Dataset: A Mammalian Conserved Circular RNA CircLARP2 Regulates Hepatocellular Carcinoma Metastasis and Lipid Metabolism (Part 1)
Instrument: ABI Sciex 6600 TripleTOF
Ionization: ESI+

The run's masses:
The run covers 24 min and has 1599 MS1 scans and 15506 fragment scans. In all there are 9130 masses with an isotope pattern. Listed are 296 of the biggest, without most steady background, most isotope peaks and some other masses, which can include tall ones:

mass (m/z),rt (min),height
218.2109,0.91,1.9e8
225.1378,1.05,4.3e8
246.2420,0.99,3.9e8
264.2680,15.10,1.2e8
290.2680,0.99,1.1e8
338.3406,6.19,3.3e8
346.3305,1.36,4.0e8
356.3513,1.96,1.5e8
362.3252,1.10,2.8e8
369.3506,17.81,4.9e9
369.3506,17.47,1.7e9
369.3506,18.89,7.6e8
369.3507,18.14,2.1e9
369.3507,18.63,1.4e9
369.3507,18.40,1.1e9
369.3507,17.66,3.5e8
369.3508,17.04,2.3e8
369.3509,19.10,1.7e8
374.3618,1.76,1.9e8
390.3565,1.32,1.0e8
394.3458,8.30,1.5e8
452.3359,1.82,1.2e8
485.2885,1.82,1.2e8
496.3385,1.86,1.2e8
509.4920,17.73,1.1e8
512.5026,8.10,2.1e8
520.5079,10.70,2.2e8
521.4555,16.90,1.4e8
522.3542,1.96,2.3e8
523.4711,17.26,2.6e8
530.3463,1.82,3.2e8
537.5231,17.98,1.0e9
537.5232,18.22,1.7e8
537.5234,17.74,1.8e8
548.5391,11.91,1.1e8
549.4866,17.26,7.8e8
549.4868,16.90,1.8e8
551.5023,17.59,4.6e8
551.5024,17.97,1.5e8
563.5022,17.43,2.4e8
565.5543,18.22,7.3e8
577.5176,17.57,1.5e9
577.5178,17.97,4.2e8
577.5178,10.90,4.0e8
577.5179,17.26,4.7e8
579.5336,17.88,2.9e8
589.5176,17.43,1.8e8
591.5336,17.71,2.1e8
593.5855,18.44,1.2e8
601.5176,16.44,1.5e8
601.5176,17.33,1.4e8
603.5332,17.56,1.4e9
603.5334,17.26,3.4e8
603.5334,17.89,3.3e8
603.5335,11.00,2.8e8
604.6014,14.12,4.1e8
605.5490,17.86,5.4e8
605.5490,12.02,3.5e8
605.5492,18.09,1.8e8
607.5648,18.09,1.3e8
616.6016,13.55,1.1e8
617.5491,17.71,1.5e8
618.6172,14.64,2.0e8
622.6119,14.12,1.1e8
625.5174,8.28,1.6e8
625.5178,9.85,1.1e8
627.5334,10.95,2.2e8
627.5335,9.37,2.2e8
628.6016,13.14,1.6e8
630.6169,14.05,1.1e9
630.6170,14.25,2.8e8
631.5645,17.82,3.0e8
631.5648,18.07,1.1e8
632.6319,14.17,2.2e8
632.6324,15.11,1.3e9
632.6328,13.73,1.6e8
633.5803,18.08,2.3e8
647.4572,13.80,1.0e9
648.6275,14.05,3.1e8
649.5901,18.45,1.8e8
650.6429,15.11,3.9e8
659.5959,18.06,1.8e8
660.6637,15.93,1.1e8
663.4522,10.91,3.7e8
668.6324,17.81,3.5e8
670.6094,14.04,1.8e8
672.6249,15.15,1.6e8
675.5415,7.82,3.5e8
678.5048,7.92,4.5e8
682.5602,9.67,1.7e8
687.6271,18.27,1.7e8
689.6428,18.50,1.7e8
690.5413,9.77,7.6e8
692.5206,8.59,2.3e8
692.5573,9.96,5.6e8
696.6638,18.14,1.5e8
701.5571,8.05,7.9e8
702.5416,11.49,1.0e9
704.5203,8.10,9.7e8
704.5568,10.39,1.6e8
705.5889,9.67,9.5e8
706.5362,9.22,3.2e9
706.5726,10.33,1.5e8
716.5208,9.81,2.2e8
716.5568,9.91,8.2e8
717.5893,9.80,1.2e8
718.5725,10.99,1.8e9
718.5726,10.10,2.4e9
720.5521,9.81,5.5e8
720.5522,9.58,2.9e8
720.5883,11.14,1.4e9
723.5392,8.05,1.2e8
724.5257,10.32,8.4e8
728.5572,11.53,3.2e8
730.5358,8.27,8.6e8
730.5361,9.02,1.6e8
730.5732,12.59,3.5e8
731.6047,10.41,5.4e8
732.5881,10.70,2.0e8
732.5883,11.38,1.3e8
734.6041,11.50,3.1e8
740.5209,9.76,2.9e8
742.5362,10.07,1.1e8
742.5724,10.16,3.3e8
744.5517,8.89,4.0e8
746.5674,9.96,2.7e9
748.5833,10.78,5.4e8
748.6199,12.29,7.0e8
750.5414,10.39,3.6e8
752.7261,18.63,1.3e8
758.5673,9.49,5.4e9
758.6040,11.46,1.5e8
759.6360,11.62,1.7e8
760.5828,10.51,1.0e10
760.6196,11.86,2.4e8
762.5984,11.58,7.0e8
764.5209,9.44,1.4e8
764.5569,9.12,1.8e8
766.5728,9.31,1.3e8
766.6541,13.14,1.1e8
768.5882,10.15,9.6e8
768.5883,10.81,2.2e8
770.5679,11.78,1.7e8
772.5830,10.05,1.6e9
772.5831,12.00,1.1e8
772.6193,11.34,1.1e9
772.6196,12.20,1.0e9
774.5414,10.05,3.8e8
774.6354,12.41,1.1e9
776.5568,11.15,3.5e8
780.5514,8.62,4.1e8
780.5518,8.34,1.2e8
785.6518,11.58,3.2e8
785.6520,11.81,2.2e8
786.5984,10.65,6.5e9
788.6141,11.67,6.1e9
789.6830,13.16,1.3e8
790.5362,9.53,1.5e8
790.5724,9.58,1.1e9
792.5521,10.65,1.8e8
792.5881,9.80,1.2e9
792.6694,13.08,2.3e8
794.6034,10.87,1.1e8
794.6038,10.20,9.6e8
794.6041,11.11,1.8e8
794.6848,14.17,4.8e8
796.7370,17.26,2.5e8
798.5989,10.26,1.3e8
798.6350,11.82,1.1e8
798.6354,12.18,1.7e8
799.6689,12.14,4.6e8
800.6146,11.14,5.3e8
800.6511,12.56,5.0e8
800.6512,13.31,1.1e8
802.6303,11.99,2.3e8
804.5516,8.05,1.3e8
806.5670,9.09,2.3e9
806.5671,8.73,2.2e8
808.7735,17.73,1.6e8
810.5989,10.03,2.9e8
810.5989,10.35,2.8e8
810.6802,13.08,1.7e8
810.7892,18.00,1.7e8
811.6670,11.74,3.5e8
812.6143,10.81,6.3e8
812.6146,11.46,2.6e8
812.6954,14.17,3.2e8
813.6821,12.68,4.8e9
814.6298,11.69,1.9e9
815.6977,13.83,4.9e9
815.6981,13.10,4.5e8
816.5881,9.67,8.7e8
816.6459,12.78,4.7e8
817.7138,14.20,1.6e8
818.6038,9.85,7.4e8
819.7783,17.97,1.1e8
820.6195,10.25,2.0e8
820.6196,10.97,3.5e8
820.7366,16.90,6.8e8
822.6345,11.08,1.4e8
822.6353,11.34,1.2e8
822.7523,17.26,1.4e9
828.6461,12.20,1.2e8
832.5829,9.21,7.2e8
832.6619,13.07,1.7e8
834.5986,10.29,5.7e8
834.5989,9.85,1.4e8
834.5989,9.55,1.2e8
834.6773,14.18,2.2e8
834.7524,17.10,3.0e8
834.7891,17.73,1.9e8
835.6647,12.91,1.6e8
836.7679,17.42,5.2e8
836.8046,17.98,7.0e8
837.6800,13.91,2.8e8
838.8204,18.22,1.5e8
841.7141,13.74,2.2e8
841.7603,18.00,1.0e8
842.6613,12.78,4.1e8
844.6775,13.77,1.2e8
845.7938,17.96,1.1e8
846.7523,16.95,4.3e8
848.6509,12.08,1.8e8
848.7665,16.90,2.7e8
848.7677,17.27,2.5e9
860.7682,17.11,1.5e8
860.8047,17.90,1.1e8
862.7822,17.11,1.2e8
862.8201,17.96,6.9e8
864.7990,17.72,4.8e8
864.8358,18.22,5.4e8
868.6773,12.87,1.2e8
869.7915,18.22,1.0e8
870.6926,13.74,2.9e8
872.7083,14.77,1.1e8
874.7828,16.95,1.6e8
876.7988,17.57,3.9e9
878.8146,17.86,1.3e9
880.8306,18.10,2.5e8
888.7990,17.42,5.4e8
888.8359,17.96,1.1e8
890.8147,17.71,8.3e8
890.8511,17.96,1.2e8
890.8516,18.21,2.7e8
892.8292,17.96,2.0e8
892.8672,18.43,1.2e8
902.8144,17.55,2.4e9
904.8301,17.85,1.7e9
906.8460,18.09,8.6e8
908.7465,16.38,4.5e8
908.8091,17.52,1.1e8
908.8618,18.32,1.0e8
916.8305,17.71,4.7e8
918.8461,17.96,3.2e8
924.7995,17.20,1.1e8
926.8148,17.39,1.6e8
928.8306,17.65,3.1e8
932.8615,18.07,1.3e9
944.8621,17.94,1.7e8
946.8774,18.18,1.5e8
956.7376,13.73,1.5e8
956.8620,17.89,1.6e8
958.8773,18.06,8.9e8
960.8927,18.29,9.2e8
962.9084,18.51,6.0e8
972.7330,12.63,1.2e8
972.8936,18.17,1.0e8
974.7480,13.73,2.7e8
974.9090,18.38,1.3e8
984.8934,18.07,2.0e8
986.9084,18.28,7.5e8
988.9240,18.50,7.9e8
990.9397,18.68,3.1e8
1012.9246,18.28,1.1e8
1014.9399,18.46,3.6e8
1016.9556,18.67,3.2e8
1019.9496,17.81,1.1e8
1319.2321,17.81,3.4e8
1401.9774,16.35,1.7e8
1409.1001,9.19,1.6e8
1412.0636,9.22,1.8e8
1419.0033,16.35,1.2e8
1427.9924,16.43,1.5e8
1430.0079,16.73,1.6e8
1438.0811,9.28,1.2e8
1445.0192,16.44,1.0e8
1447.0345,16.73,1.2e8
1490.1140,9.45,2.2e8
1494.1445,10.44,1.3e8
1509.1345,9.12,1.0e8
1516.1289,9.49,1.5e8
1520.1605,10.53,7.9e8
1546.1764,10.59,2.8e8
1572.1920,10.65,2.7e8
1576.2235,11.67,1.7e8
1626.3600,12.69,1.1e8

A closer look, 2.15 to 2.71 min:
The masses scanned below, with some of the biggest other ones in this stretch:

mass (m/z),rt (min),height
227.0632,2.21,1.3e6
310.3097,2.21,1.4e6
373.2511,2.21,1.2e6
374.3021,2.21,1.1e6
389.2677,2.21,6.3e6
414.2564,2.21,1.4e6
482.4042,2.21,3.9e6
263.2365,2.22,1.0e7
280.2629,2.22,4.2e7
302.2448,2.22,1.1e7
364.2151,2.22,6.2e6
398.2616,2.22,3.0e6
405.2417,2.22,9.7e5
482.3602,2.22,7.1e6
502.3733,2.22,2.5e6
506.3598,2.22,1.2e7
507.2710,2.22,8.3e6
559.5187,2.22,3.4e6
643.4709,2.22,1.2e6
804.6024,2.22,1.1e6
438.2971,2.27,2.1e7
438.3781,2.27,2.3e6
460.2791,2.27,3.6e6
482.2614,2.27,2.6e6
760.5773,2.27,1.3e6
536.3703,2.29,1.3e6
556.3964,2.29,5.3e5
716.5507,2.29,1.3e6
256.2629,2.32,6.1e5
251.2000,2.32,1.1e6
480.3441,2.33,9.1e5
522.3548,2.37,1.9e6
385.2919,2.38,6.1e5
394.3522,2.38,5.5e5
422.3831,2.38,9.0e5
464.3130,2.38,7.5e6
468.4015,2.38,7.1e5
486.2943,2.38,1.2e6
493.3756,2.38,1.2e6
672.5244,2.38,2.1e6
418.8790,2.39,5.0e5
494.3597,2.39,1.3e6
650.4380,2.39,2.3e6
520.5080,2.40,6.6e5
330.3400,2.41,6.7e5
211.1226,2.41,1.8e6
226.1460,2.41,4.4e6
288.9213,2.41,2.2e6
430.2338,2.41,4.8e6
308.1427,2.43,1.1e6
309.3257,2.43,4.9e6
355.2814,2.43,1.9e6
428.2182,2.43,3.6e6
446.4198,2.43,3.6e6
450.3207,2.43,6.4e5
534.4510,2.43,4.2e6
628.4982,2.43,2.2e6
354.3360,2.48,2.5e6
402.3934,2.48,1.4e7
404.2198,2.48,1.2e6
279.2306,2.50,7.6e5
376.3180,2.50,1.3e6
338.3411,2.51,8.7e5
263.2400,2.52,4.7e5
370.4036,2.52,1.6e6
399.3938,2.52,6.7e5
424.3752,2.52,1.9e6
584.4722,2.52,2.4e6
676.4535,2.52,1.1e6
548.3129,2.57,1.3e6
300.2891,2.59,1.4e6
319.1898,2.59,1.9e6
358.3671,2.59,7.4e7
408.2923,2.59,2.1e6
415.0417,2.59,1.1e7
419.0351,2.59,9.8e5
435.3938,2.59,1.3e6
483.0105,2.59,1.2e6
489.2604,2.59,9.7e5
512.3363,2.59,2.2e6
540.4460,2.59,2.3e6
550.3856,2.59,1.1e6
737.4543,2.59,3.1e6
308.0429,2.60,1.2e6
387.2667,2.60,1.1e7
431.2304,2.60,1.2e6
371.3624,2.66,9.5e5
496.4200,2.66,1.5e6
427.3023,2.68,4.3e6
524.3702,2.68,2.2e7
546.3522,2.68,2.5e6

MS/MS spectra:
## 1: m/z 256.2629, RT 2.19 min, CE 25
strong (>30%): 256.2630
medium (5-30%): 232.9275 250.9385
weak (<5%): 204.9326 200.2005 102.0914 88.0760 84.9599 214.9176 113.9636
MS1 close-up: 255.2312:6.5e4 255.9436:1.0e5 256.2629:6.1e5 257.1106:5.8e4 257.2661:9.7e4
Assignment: Tentative composition C16H34NO+. This spectrum alone may not be enough to confirm it.

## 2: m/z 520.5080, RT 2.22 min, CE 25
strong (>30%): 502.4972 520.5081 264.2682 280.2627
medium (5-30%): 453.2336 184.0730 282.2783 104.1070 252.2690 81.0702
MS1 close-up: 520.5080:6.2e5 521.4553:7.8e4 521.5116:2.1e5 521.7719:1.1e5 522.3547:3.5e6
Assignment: Fragments are those of a ceramide. Mass fits Cer 18:1;O2/16:0, C34H67NO3, as [M+H-H2O]+.
Annotated peaks:
- 81.0702 = C6H9+
- 252.2690 = C17H34N+
- 264.2682 = C18H34N+
- 280.2627 = C18H34NO+
- 502.4972 = C34H64NO+ (loss of H2O)
- 520.5081 = precursor

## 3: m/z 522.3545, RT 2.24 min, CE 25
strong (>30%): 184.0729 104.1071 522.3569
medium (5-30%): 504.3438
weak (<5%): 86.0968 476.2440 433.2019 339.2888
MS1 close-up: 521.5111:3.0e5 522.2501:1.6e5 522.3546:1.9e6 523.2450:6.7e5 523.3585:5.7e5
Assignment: Level 3: LPC 18:1 | C26H52NO7P | [M+H]+.
Annotated peaks:
- 86.0968 = C5H12N+
- 104.1071 = C5H14NO+
- 184.0729 = C5H15NO4P+
- 504.3438 = C26H51NO6P+ (loss of H2O)
- 522.3569 = precursor

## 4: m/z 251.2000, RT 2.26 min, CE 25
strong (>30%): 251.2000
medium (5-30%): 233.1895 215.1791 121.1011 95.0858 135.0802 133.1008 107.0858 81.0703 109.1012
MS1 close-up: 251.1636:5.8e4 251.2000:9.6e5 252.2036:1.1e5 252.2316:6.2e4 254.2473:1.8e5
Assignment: Composition C16H27O2+; not identified further.
Annotated peaks:
- 81.0703 = C6H9+ (loss of C10H18O2)
- 95.0858 = C7H11+ (loss of C9H16O2)
- 107.0858 = C8H11+ (loss of C8H16O2)
- 109.1012 = C8H13+ (loss of C8H14O2)
- 121.1011 = C9H13+ (loss of C7H14O2)
- 133.1008 = C10H13+ (loss of C6H14O2)
- 135.0802 = C9H11O+ (loss of C7H16O)
- 215.1791 = C16H23+ (loss of 2 H2O)
- 233.1895 = C16H25O+ (loss of H2O)
- 251.2000 = precursor

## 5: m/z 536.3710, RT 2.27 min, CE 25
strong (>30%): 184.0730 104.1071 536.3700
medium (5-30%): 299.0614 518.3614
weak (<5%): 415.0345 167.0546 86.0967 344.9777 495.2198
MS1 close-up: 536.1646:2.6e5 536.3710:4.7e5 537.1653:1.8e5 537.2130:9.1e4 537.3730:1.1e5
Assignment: Level 3: LPC 19:1 | C27H54NO7P | [M+H]+.
Annotated peaks:
- 86.0967 = C5H12N+
- 104.1071 = C5H14NO+
- 184.0730 = C5H15NO4P+
- 518.3614 = C27H53NO6P+ (loss of H2O)
- 536.3700 = precursor

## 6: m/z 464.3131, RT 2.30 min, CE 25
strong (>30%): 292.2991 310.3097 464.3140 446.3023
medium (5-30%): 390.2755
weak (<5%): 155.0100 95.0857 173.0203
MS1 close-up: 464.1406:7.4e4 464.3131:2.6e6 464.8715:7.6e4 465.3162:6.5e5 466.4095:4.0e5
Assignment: Likely formula C23H46NO6P ([M+H]+, ion C23H47NO6P+).
Candidates for C23H46NO6P [M+H]+, with the chance of each:
- CCCCCC=CCC=CCCCCCCCCNCCOP(=O)(O)OCC(O)CO (in silico) 0.13
- something else 0.87
Annotated peaks:
- 292.2991 = C20H38N+ (loss of C3H9O6P)
- 310.3097 = C20H40NO+ (loss of C3H7O5P)
- 446.3023 = C23H45NO5P+ (loss of H2O)
- 464.3140 = precursor

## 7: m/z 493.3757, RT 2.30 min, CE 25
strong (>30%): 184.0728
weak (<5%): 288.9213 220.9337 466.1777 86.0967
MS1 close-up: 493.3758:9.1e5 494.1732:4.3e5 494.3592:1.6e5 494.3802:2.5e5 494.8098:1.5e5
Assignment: Tentative composition C25H54N2O5P+.
Candidates for C25H53N2O5P [M+H]+, with the chance of each:
- CCCCCCCCCCCCCCCCCC(=O)NCCOP(=O)([O-])OCC[N+](C)(C)C 0.16
- CCCCCCCCCCCCCC(=O)NC(CCCC)COP(=O)([O-])OCC[N+](C)(C)C 0.06
- CCCCCCCCCC(=O)NC(CCCCCCCC)COP(=O)([O-])OCC[N+](C)(C)C (in silico) 0.04
- something else 0.74
Annotated peaks:
- 184.0728 = C5H15NO4P+

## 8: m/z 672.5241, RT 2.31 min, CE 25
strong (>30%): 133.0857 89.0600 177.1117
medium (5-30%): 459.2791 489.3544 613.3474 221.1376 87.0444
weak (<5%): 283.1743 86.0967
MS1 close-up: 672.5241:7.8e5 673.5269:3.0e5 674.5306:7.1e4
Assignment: Likely formula C34H70O11 ([M+NH4]+, ion C34H74NO11+). Likely class: Organooxygen compounds.
Candidates for C34H70O11 [M+NH4]+, with the chance of each:
- CCCCCCCCCCCCCCOCCOCCOCCOCCOCCOCCOCCOCCOCCOCCO 0.28
- CCCCCCCCCCCCC(C)OCCOCCOCCOCCOCCOCCOCCOCCOCCOCCO (in silico) 0.05
- something else 0.67
Annotated peaks:
- 87.0444 = C4H7O2+
- 89.0600 = C4H9O2+
- 133.0857 = C6H13O3+
- 177.1117 = C8H17O4+
- 221.1376 = C10H21O5+
- 459.2791 = C20H43O11+

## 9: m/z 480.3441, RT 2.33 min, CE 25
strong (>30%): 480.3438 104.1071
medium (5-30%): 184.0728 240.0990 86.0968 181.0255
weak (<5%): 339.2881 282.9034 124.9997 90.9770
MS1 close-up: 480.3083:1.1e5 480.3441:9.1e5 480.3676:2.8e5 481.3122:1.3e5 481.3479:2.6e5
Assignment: Likely formula C24H50NO6P ([M+H]+, ion C24H51NO6P+). Likely class: Glycerophospholipids.
Annotated peaks:
- 86.0968 = C5H12N+
- 104.1071 = C5H14NO+
- 124.9997 = C2H6O4P+
- 181.0255 = C5H10O5P+
- 184.0728 = C5H15NO4P+
- 240.0990 = C8H19NO5P+
- 480.3438 = precursor

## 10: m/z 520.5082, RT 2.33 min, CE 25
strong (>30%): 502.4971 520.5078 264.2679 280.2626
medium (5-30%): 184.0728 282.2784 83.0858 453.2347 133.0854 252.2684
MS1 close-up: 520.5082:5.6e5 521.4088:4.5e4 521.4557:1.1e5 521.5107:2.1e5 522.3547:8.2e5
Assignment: Level 3: Cer 18:1;O2/16:0 | C34H67NO3 | [M+H-H2O]+.
Annotated peaks:
- 83.0858 = C6H11+
- 252.2684 = C17H34N+
- 264.2679 = C18H34N+
- 282.2784 = C18H36NO+
- 502.4971 = C34H64NO+ (loss of H2O)
- 520.5078 = precursor

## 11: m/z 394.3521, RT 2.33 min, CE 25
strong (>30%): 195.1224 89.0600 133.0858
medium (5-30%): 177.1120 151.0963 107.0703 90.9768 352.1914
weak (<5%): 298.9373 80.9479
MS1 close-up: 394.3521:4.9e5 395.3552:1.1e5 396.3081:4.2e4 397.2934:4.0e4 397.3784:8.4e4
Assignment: Likely formula C21H44O5 ([M+NH4]+, ion C21H48NO5+). Likely class: Organooxygen compounds.
Candidates for C21H44O5 [M+NH4]+, with the chance of each:
- 2-[2-[2-(2-tridecoxyethoxy)ethoxy]ethoxy]ethanol, CCCCCCCCCCCCCOCCOCCOCCOCCO 0.13
- 2-[2-[2-(2-tridecan-7-yloxyethoxy)ethoxy]ethoxy]ethanol, CCCCCCC(CCCCCC)OCCOCCOCCOCCO 0.06
- CCCCCCCCCCCC(C)OCCOCCOCCOCCO (in silico) 0.04
- something else 0.77
Annotated peaks:
- 107.0703 = C4H11O3+
- 151.0963 = C6H15O4+
- 195.1224 = C8H19O5+ (loss of C13H29N)

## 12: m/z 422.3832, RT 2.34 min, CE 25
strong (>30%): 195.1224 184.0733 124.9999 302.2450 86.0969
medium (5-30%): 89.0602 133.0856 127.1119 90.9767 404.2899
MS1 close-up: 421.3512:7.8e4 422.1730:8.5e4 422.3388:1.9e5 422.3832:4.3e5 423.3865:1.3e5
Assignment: Fragments with one fitting formula: 133.0856 C6H13O3+, 127.1119 C8H15O+, 89.0602 C4H9O2+, 86.0969 C5H12N+.

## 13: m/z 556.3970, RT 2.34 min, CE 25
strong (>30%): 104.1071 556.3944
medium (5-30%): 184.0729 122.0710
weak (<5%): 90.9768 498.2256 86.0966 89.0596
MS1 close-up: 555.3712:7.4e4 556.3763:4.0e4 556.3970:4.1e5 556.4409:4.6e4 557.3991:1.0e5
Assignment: Fragments with one fitting formula: 122.0710 C6H8N3+, 104.1071 C5H14NO+.

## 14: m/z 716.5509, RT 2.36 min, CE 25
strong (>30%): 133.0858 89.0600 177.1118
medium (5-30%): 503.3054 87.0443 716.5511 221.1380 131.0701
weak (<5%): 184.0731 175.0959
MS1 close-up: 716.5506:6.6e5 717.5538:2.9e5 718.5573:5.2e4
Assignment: Likely formula C36H74O12 ([M+NH4]+, ion C36H78NO12+). Likely class: Organooxygen compounds.
Candidates for C36H74O12 [M+NH4]+, with the chance of each:
- CCCCCCCCCCCCCCOCCOCCOCCOCCOCCOCCOCCOCCOCCOCCOCCO 0.46
- something else 0.54
Annotated peaks:
- 87.0443 = C4H7O2+
- 89.0600 = C4H9O2+
- 131.0701 = C6H11O3+
- 133.0858 = C6H13O3+
- 177.1118 = C8H17O4+
- 221.1380 = C10H21O5+
- 503.3054 = C22H47O12+
- 716.5511 = precursor

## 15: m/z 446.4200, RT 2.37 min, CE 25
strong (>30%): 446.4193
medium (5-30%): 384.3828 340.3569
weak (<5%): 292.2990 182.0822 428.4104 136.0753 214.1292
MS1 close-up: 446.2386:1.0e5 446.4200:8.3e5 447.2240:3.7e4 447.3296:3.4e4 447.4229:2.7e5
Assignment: Tentative composition C26H56NO4+.
Candidates for C26H55NO4 [M+H]+, with the chance of each:
- CCCCCCCCCCCCCCCCCCN(CCOCCO)CCOCCO 0.48
- something else 0.52
Annotated peaks:
- 340.3569 = C22H46NO+ (loss of C4H10O3)
- 384.3828 = C24H50NO2+ (loss of C2H6O2)
- 428.4104 = C26H54NO3+ (loss of H2O)
- 446.4193 = precursor

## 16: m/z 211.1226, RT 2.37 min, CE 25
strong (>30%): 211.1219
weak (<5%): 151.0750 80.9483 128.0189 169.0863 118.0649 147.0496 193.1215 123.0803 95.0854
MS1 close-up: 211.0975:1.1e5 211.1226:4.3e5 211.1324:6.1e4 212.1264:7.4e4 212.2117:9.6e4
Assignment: Tentative composition C14H15N2+.

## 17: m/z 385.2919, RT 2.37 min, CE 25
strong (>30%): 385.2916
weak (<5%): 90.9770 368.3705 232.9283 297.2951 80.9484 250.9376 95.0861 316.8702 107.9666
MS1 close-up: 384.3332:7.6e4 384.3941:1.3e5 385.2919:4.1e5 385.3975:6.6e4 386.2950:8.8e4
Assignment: Fragments with one fitting formula: 95.0861 C7H11+.

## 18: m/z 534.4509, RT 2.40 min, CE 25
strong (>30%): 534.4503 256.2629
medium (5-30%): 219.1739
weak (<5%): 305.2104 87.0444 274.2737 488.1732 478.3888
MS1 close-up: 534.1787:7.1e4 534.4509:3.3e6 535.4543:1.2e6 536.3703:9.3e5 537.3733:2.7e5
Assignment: Tentative composition C33H60NO4+.
Annotated peaks:
- 219.1739 = C15H23O+
- 256.2629 = C16H34NO+
- 305.2104 = C19H29O3+
- 534.4503 = precursor

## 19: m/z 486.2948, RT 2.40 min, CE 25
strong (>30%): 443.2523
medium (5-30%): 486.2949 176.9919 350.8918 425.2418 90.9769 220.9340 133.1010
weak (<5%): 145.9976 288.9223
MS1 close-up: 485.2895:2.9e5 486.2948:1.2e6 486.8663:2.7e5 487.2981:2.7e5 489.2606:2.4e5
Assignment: Comes out with scan 6, and the two masses fit one molecule, C23H46NO6P, as [M+H]+ there and [M+Na]+ here. A weak lead: LPE O-18:2, C23H46NO6P, [M+Na]+.
Annotated peaks:
- 133.1010 = C10H13+
- 145.9976 = C2H6NNaO3P+
- 176.9919 = C3H7NaO5P+
- 425.2418 = C21H39NaO5P+ (loss of C2H7NO)
- 443.2523 = C21H41NaO6P+ (loss of C2H5N)
- 486.2949 = precursor

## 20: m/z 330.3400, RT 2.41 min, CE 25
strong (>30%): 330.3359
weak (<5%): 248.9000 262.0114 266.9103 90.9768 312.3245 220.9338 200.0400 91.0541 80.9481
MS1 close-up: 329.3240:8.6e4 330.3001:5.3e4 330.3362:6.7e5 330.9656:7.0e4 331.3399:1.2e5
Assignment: Fragments with one fitting formula: 91.0541 C7H7+.

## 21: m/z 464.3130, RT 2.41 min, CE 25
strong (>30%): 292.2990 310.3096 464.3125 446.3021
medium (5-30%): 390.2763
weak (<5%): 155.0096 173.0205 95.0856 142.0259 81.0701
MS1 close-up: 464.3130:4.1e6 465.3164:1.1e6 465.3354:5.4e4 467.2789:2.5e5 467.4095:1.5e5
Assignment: Comes out with scan 19, and together they fit one molecule, C23H46NO6P, as [M+Na]+ there and [M+H]+ here. The ion is then C23H47NO6P+.
Candidates for C23H46NO6P [M+H]+, with the chance of each:
- CCCCCC=CCC=CCCCCCCCCNCCOP(=O)(O)OCC(O)CO (in silico) 0.13
- something else 0.87
Annotated peaks:
- 310.3096 = C20H40NO+ (loss of C3H7O5P)
- 390.2763 = C20H41NO4P+ (loss of C3H6O2)
- 446.3021 = C23H45NO5P+ (loss of H2O)
- 464.3125 = precursor

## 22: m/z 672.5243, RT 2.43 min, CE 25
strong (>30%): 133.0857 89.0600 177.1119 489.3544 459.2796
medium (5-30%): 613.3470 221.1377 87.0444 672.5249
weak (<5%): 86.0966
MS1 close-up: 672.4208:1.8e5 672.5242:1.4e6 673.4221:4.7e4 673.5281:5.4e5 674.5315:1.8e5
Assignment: Likely formula C34H70O11 ([M+NH4]+, ion C34H74NO11+). Likely class: Organooxygen compounds.
Candidates for C34H70O11 [M+NH4]+, with the chance of each:
- CCCCCCCCCCCCCCOCCOCCOCCOCCOCCOCCOCCOCCOCCOCCO 0.28
- CCCCCCCCCCCCC(C)OCCOCCOCCOCCOCCOCCOCCOCCOCCOCCO (in silico) 0.05
- something else 0.67
Annotated peaks:
- 87.0444 = C4H7O2+
- 89.0600 = C4H9O2+
- 133.0857 = C6H13O3+
- 177.1119 = C8H17O4+
- 221.1377 = C10H21O5+
- 459.2796 = C20H43O11+
- 672.5249 = precursor

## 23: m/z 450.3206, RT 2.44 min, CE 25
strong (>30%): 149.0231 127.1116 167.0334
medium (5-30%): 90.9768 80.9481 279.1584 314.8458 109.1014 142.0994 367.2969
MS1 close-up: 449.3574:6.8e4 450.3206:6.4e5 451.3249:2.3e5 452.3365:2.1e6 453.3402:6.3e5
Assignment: Likely formula C26H40O5 ([M+NH4]+, ion C26H44NO5+).
Annotated peaks:
- 109.1014 = C8H13+
- 127.1116 = C8H15O+
- 149.0231 = C8H5O3+
- 167.0334 = C8H7O4+
- 279.1584 = C16H23O4+ (loss of C10H21NO)

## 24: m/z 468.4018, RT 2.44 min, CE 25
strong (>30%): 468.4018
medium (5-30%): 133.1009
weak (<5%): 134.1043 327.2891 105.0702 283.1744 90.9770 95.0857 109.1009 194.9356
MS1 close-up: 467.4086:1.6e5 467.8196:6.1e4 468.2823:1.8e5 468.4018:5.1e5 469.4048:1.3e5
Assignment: Composition C26H55NNaO4+; not identified further. This ion alone may not settle the call.
Annotated peaks:
- 95.0857 = C7H11+
- 105.0702 = C8H9+
- 109.1009 = C8H13+
- 133.1009 = C10H13+
- 327.2891 = C20H39O3+
- 468.4018 = precursor

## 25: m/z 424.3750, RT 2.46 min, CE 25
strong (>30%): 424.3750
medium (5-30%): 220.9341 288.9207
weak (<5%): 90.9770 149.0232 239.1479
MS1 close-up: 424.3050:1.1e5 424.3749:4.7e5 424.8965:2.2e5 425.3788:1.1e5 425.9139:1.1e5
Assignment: Composition C24H51NNaO3+; not identified further. This ion alone may not settle the call.

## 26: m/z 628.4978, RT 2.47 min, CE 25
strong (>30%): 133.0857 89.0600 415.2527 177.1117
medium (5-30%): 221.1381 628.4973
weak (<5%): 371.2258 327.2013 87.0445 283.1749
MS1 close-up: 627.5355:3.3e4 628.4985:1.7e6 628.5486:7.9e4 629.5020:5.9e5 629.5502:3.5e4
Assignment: Likely formula C32H66O10 ([M+NH4]+, ion C32H70NO10+). Likely class: Organooxygen compounds.
Candidates for C32H66O10 [M+NH4]+, with the chance of each:
- CCCCCCCCCCCCCCOCCOCCOCCOCCOCCOCCOCCOCCOCCO 0.29
- CCCCCCCCCCCCC(C)OCCOCCOCCOCCOCCOCCOCCOCCOCCO (in silico) 0.04
- something else 0.67
Annotated peaks:
- 87.0445 = C4H7O2+
- 89.0600 = C4H9O2+
- 133.0857 = C6H13O3+
- 177.1117 = C8H17O4+
- 221.1381 = C10H21O5+
- 283.1749 = C12H27O7+
- 327.2013 = C14H31O8+
- 415.2527 = C18H39O10+
- 628.4973 = precursor

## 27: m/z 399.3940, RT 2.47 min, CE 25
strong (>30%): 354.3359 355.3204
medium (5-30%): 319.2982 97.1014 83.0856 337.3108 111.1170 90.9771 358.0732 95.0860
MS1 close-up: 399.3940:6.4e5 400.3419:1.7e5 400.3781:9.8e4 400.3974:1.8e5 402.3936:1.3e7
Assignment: Fragments with one fitting formula: 111.1170 C8H15+, 97.1014 C7H13+, 95.0860 C7H11+, 83.0856 C6H11+.

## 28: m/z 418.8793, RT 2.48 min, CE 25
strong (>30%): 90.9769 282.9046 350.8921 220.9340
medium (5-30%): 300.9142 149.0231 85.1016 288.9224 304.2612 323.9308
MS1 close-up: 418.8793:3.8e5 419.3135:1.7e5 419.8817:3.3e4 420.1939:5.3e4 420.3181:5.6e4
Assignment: Likely inorganic or metal-containing ion.

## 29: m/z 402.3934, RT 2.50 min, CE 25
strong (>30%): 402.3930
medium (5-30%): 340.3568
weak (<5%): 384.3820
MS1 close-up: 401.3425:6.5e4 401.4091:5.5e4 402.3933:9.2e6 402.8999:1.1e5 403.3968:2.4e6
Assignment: Likely formula C24H51NO3 ([M+H]+, ion C24H52NO3+). Likely class: Organonitrogen compounds.
Candidates for C24H51NO3 [M+H]+, with the chance of each:
- 2-[2-(2-hydroxyethoxy)ethyl-octadecylamino]ethanol, CCCCCCCCCCCCCCCCCCN(CCO)CCOCCO 0.49
- something else 0.51
Annotated peaks:
- 340.3568 = C22H46NO+ (loss of C2H6O2)
- 402.3930 = precursor

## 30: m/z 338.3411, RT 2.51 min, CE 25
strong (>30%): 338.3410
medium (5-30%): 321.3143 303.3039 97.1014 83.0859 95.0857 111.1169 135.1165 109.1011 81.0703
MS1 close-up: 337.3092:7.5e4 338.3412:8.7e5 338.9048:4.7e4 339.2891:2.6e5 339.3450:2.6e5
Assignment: Composition C22H44NO+; not identified further. Likely class: Fatty Acyls.
Annotated peaks:
- 81.0703 = C6H9+
- 83.0859 = C6H11+
- 95.0857 = C7H11+
- 97.1014 = C7H13+
- 109.1011 = C8H13+
- 111.1169 = C8H15+
- 135.1165 = C10H15+
- 303.3039 = C22H39+ (loss of H2O + NH3)
- 338.3410 = precursor

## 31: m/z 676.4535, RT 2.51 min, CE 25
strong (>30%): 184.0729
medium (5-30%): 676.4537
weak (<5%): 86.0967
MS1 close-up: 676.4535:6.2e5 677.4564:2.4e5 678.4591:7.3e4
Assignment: Likely formula C35H66NO9P ([M+H]+, ion C35H67NO9P+). Likely class: Glycerophospholipids.
Annotated peaks:
- 184.0729 = C5H15NO4P+
- 676.4537 = precursor

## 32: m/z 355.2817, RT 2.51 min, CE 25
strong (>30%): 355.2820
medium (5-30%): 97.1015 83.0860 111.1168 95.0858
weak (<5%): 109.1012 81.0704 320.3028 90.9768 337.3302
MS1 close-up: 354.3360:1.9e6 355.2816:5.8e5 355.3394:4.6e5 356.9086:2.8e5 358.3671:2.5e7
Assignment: Fragments with one fitting formula: 111.1168 C8H15+, 109.1012 C8H13+, 97.1015 C7H13+, 95.0858 C7H11+, 83.0860 C6H11+, 81.0704 C6H9+. The spectrum may be mixed.

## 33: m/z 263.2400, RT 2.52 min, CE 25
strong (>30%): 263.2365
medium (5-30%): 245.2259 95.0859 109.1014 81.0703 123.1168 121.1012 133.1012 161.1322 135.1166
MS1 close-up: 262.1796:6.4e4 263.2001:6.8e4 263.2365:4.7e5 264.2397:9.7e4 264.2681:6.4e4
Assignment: Unknown.

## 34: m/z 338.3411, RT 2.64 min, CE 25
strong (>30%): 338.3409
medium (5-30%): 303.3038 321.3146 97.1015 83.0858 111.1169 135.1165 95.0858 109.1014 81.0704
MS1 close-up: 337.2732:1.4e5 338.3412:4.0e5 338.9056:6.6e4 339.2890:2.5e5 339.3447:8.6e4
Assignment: Composition C22H44NO+; not identified further. Likely class: Fatty Acyls.
Annotated peaks:
- 81.0704 = C6H9+
- 83.0858 = C6H11+
- 95.0858 = C7H11+
- 97.1015 = C7H13+
- 109.1014 = C8H13+
- 111.1169 = C8H15+
- 135.1165 = C10H15+
- 321.3146 = C22H41O+ (loss of NH3)
- 338.3409 = precursor

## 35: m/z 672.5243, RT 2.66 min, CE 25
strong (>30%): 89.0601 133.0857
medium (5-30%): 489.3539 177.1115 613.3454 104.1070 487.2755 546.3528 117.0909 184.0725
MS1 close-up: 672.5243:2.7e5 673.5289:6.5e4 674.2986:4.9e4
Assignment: Likely formula C34H70O11 ([M+NH4]+, ion C34H74NO11+).
Candidates for C34H70O11 [M+NH4]+, with the chance of each:
- CCCCCCCCCCCCCCOCCOCCOCCOCCOCCOCCOCCOCCOCCOCCO 0.44
- something else 0.56
Annotated peaks:
- 89.0601 = C4H9O2+
- 117.0909 = C6H13O2+
- 133.0857 = C6H13O3+
- 177.1115 = C8H17O4+

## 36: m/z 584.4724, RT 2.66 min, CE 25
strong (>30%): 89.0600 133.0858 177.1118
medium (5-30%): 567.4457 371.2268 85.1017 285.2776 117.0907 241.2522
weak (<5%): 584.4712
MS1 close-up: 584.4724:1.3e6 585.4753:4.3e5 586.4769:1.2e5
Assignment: [M+NH4]+ of C30H62O9; a weak lead is CCCCCCCCCCCCCCOCCOCCOCCOCCOCCOCCOCCOCCO or something close to it.
Annotated peaks:
- 85.1017 = C6H13+
- 89.0600 = C4H9O2+
- 117.0907 = C6H13O2+
- 133.0858 = C6H13O3+
- 177.1118 = C8H17O4+
- 241.2522 = C16H33O+
- 371.2268 = C16H35O9+
- 567.4457 = C30H63O9+ (loss of NH3)
- 584.4712 = precursor

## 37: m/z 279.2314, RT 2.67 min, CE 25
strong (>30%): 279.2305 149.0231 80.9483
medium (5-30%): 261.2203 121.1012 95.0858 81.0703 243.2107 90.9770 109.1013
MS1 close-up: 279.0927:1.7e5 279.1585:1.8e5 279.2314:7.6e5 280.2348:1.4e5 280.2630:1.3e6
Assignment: Composition C18H31O2+; not identified further.

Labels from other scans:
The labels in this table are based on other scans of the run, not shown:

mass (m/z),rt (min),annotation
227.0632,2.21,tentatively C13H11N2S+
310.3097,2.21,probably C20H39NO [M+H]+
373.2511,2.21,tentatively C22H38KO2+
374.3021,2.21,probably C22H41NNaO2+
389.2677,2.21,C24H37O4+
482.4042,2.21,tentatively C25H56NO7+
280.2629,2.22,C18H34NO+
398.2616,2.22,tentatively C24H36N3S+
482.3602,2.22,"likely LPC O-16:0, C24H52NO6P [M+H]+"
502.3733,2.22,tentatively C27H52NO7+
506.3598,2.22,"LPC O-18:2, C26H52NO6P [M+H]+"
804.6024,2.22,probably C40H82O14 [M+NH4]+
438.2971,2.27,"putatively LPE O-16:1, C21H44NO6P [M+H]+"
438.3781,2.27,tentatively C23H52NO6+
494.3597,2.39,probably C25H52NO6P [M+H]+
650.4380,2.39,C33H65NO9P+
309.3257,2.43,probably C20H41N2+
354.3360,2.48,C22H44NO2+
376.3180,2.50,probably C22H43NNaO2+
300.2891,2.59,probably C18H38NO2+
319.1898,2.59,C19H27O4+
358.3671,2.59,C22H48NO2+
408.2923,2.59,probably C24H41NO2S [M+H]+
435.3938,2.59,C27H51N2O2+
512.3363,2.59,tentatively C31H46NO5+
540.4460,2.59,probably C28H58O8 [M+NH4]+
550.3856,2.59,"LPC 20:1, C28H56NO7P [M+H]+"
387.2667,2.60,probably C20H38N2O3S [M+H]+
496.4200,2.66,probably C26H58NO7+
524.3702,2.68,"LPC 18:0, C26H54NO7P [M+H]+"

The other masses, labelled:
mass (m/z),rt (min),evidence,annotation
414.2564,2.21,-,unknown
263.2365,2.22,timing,probably [M+H-NH3]+ of the molecule that gives 280.2629 (C18H33NO)
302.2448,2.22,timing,probably [M+Na]+ of the molecule that gives 280.2629 (C18H33NO)
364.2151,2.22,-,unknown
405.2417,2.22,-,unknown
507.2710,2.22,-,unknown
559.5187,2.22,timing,probably [2M+H]+ of the molecule that gives 280.2629 (C18H33NO)
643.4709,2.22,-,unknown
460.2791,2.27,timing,probably [M+Na]+ of the molecule that gives 438.2971 (putatively LPE O-16:1)
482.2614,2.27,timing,probably [M+2Na-H]+ of the molecule that gives 438.2971 (putatively LPE O-16:1)
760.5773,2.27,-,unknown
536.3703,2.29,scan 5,"LPC 19:1, C27H54NO7P [M+H]+"
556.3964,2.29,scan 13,unknown
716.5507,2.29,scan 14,probably C36H74O12 [M+NH4]+
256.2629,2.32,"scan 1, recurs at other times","tentatively C16H34NO+ (perhaps background, or a peak's tail)"
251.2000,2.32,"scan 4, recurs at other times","C16H27O2+ (perhaps background, or a peak's tail)"
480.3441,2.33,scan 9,probably C24H50NO6P [M+H]+
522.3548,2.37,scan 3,"LPC 18:1, C26H52NO7P [M+H]+"
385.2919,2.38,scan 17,unknown
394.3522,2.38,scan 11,probably C21H44O5 [M+NH4]+
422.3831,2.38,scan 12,unknown
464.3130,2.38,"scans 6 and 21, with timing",probably [M+H]+ of the molecule that gives 486.2943 (tentatively LPE O-18:2)
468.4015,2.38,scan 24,probably C26H55NNaO4+
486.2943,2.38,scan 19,"tentatively LPE O-18:2, C23H46NO6P [M+Na]+"
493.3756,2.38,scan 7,tentatively C25H54N2O5P+
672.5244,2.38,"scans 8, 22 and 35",probably C34H70O11 [M+NH4]+
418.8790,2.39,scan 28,probably an inorganic or metal-containing ion
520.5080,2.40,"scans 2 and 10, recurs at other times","Cer 18:1;O2/16:0, C34H67NO3 [M+H-H2O]+ (perhaps background, or a peak's tail)"
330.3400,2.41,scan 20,unknown
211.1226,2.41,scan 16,tentatively C14H15N2+
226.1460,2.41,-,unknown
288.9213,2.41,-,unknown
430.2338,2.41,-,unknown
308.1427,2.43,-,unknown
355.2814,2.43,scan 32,unknown
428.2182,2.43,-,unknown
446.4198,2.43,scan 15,tentatively C26H56NO4+
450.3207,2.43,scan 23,probably C26H40O5 [M+NH4]+
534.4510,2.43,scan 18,tentatively C33H60NO4+
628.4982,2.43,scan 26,probably C32H66O10 [M+NH4]+
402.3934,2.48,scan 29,probably C24H51NO3 [M+H]+
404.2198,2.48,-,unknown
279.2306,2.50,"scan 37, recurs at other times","probably C18H31O2+ (perhaps background, or a peak's tail)"
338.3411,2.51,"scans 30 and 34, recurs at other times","C22H44NO+ (perhaps background, or a peak's tail)"
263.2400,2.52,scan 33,unknown
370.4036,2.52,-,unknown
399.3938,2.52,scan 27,unknown
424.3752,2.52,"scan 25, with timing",probably [M+Na]+ of the molecule that gives 402.3934 (C24H51NO3)
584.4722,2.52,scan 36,"tentatively CCCCCCCCCCCCCCOCCOCCOCCOCCOCCOCCOCCOCCO or an isomer, C30H62O9 [M+NH4]+, usually a lab contaminant"
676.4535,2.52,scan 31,probably C35H66NO9P [M+H]+
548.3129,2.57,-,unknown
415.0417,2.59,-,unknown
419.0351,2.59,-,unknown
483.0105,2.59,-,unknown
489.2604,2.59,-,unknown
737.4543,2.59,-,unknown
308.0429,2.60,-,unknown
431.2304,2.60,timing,probably [M+2Na-H]+ of the molecule that gives 387.2667 (C20H38N2O3S)
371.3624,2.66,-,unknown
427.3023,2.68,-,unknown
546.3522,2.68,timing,probably [M+Na]+ of the molecule that gives 524.3702 (LPC 18:0)

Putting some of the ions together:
- At 2.22 min, 4 masses probably come from one molecule, C18H33NO: 280.2629 [M+H]+, 302.2448 [M+Na]+, 559.5187 [2M+H]+ and 263.2365 [M+H-NH3]+.
- At 2.27 min, 3 masses probably come from one molecule, putatively LPE O-16:1 (C21H44NO6P): 438.2971 [M+H]+, 460.2791 [M+Na]+ and 482.2614 [M+2Na-H]+.
- At 2.38 min, 2 masses probably come from one molecule, tentatively LPE O-18:2 (C23H46NO6P): 486.2943 [M+Na]+ and 464.3130 [M+H]+.
- At 2.48 min, 2 masses probably come from one molecule, C24H51NO3: 402.3934 [M+H]+ and 424.3752 [M+Na]+.
- At 2.60 min, 2 masses probably come from one molecule, C20H38N2O3S: 387.2667 [M+H]+ and 431.2304 [M+2Na-H]+.
- At 2.68 min, 2 masses probably come from one molecule, LPC 18:0 (C26H54NO7P): 524.3702 [M+H]+ and 546.3522 [M+Na]+.